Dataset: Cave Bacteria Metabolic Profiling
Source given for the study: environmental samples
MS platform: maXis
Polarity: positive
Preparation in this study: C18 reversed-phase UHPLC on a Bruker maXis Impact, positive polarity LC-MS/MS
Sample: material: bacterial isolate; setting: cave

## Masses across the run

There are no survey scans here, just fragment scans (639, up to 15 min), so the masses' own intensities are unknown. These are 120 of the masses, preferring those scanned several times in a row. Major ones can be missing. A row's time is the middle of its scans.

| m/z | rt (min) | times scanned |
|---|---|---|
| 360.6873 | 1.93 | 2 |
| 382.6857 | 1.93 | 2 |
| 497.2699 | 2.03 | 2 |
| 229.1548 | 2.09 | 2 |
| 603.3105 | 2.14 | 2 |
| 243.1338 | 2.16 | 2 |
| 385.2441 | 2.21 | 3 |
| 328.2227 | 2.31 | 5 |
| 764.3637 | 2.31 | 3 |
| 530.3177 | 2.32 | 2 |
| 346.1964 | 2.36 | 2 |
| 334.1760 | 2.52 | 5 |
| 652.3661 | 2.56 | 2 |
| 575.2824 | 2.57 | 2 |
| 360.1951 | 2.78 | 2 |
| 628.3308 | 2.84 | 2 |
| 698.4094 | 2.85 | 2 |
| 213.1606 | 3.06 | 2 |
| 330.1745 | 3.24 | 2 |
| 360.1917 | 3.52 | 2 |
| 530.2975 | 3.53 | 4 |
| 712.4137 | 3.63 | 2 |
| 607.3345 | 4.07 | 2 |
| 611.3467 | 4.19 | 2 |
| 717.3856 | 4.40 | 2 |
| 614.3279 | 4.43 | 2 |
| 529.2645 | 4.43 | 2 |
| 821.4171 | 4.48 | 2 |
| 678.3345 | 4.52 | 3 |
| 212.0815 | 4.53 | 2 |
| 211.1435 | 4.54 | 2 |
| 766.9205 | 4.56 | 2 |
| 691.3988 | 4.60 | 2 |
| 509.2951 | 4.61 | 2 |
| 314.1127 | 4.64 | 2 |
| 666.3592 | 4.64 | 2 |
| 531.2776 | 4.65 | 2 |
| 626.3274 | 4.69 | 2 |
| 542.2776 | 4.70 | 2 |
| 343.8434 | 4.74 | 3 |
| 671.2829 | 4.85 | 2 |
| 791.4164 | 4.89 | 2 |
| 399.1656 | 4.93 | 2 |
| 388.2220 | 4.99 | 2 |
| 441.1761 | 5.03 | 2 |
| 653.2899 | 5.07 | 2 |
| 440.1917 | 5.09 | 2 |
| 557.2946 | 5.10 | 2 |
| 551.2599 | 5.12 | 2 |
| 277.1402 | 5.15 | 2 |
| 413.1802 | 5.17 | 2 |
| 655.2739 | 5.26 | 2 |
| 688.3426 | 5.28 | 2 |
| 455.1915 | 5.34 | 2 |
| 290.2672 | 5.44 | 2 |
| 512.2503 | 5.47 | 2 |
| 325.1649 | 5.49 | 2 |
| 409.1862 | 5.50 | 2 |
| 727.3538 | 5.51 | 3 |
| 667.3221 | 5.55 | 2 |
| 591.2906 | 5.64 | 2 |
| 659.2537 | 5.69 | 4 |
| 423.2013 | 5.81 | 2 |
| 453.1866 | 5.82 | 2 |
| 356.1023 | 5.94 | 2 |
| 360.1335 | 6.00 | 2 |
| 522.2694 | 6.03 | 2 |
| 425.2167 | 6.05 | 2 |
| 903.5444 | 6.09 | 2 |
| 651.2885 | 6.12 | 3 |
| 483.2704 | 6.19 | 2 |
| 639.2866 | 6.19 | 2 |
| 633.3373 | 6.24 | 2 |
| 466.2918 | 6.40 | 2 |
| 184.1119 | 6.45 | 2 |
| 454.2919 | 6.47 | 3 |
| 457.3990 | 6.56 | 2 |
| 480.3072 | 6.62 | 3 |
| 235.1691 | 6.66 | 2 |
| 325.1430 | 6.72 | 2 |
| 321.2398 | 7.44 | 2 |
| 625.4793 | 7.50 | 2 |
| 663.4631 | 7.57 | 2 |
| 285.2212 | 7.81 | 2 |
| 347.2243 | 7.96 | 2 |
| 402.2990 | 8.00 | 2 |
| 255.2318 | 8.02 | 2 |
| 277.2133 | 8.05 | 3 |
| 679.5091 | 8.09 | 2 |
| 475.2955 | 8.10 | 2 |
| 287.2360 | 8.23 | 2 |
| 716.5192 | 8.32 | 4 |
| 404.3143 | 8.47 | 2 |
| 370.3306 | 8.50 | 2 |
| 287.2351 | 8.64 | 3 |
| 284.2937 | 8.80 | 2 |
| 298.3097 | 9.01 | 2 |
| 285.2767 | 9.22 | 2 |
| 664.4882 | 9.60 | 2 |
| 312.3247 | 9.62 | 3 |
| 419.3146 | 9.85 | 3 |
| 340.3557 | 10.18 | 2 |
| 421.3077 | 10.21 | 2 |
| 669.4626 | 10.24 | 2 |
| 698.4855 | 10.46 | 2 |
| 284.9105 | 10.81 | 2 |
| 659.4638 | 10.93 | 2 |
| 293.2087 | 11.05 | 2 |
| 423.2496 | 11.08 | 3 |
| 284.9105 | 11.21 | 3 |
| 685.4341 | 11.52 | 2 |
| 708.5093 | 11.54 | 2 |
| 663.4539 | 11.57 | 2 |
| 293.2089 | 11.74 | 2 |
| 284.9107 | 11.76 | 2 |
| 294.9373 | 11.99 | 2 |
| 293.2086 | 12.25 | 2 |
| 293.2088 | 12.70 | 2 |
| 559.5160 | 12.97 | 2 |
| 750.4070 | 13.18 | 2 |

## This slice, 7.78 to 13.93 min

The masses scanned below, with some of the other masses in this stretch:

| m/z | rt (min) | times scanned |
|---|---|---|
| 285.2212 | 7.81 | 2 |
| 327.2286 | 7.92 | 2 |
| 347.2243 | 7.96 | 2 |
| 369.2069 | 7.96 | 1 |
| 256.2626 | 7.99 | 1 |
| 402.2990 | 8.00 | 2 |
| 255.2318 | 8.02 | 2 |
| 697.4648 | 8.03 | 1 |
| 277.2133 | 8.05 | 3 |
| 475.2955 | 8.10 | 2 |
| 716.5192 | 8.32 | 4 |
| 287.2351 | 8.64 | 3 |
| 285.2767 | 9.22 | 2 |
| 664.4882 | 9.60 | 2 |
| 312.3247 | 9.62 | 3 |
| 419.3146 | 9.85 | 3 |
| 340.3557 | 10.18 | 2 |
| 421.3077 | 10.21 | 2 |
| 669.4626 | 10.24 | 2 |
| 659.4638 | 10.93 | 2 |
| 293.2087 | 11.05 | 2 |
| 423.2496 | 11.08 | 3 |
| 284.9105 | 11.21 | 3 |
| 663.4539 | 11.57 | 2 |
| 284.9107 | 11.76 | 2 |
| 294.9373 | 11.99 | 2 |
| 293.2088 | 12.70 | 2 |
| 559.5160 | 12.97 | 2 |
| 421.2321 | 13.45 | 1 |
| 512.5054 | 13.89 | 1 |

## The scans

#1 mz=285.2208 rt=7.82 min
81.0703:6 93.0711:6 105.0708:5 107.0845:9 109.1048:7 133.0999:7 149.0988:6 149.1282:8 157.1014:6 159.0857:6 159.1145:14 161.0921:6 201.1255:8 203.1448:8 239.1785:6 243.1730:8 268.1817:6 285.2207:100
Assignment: Ion formula probably C20H29O+. (p = 0.69).
Peak formulas, by exact mass: 81.0703: C6H9+; 93.0711: C7H9+; 105.0708: C8H9+; 107.0845: C8H11+; 133.0999: C10H13+; 157.1014: C12H13+; 201.1255: C14H17O+; 203.1448: C14H19O+; 239.1785: C18H23+; 243.1730: C17H23O+; 285.2207: C20H29O+ precursor
Possible structures for C20H28O [M+H]+ (probability): Lynestrenol, C#CC1(O)CCC2C3CCC4=CCCCC4C3CCC21C: 0.17; CCC1CCC2C3CCC4=CC(=O)CCC4=C3CCC12C: 0.03; CCC1(C)CCC2=C1CCC1C3CCC(=O)C=C3CCC21: 0.03; not listed: 0.77

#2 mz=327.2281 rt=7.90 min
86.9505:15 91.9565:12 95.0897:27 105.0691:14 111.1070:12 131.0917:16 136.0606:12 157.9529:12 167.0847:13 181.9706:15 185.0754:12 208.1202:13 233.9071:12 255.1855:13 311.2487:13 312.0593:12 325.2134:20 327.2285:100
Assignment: The ion is C20H32NaO2+. This ion alone may not settle the call. Much of the strong signal is not assigned to this ion.

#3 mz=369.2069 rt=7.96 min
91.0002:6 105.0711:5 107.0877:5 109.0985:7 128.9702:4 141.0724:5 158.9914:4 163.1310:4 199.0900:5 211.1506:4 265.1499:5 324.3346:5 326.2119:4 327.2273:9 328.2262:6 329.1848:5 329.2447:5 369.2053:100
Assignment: Ion formula probably C18H34NaO4S+. This ion alone may not settle the call.

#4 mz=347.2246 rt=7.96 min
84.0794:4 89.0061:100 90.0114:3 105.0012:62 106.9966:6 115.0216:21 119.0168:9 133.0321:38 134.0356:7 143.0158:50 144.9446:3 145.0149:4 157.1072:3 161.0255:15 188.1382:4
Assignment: Tentatively 3-(3-dodecoxy-3-oxopropyl)sulfanylpropanoic acid, CCCCCCCCCCCCOC(=O)CCSCCC(=O)O or a related isomer (C18H34O4S, [M+H]+). (p = 0.56).
Peak formulas, by exact mass: 89.0061: C3H5OS+; 105.0012: C3H5O2S+; 115.0216: C5H7OS+; 119.0168: C4H7O2S+; 133.0321: C5H9O2S+; 143.0158: C6H7O2S+; 161.0255: C6H9O3S+

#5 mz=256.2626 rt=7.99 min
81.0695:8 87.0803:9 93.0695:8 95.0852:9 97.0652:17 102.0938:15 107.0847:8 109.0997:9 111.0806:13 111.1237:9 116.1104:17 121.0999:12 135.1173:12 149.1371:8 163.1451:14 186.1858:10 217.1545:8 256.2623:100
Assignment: Ion formula probably C16H34NO+. A better scan would help confirm this.

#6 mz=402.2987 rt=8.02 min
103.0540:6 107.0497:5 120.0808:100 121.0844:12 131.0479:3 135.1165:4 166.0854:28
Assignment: A weak lead: FA 16:1 amide of phenylalanine, C25H39NO3, [M+H]+. (p = 0.67).
Peak formulas, by exact mass: 103.0540: C8H7+; 107.0497: C7H7O+; 120.0808: C8H10N+; 135.1165: C10H15+; 166.0854: C9H12NO2+

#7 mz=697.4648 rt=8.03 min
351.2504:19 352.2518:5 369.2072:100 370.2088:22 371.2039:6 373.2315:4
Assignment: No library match. Formula candidates: C35H70O11P+, score 0.12.

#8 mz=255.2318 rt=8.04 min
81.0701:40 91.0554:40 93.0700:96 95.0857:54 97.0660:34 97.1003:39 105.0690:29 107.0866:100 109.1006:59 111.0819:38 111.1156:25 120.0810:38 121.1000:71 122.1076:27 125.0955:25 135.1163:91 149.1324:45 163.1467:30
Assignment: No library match. No formula scored well. By mass alone: 111.1156 C8H15+, 97.1003 C7H13+.

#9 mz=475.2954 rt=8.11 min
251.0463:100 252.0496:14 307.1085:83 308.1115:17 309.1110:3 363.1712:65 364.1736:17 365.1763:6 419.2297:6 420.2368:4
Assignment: Ion C28H44O4P+, likely [M+H]+ of C28H43O4P; structure open. (p = 0.88). Likely class: Organic phosphoric acids and derivatives.
Peak formulas, by exact mass: 307.1085: C16H20O4P+; 363.1712: C20H28O4P+

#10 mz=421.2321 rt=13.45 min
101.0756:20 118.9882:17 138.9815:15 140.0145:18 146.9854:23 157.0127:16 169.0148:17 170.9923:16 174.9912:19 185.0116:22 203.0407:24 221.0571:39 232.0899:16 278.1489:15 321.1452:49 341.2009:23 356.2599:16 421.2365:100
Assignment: Tentatively Tri(butoxyethyl)phosphate, CCCCOCCOP(=O)(OCCOCCCC)OCCOCCCC (C18H39O7P, [M+Na]+).

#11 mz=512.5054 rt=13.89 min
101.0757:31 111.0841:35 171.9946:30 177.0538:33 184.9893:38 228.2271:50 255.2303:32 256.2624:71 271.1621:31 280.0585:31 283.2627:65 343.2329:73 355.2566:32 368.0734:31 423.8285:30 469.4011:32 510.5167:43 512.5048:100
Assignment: Ion formula probably C32H66NO3+. A better scan would help confirm this. Much of the strong signal is not assigned to this ion.

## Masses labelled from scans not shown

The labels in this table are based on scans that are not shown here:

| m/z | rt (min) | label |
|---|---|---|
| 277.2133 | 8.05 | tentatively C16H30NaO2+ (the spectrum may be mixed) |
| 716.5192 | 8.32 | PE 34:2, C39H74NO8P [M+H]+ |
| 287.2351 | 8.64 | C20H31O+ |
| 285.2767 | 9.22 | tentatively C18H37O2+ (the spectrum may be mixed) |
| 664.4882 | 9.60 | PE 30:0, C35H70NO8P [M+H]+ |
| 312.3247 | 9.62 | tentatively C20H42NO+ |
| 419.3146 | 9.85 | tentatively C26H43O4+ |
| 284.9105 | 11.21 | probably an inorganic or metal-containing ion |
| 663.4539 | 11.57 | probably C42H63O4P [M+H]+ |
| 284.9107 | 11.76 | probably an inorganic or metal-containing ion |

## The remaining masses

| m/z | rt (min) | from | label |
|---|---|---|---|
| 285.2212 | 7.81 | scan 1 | tentatively C20H29O+ |
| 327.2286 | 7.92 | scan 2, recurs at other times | probably C20H32NaO2+ (the spectrum may be mixed) (perhaps background, or a peak's tail) |
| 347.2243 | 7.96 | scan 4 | tentatively 3-(3-dodecoxy-3-oxopropyl)sulfanylpropanoic acid or an isomer, C18H34O4S [M+H]+, usually a lab contaminant |
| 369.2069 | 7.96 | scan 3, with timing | probably [M+Na]+ of the molecule that gives 347.2243 (C18H34O4S), usually a lab contaminant |
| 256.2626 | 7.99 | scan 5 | tentatively C16H34NO+ |
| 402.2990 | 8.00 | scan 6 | tentatively FA 16:1 amide of phenylalanine, C25H39NO3 [M+H]+ |
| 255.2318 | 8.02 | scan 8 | unknown |
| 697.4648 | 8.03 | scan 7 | unknown |
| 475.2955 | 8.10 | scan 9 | probably C28H43O4P [M+H]+ |
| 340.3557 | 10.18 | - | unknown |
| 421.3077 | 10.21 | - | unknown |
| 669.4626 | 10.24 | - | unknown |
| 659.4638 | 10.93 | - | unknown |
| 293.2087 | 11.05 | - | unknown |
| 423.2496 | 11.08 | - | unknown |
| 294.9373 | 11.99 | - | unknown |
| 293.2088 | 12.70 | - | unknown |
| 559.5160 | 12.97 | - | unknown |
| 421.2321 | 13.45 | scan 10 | tentatively Tri(butoxyethyl)phosphate, C18H39O7P [M+Na]+, usually a lab contaminant |
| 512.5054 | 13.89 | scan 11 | tentatively C32H66NO3+ (the spectrum may be mixed) |

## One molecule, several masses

- At 7.96 min, 2 masses probably come from one molecule, tentatively 3-(3-dodecoxy-3-oxopropyl)sulfanylpropanoic acid or an isomer (C18H34O4S), usually a lab contaminant: 347.2243 [M+H]+ and 369.2069 [M+Na]+.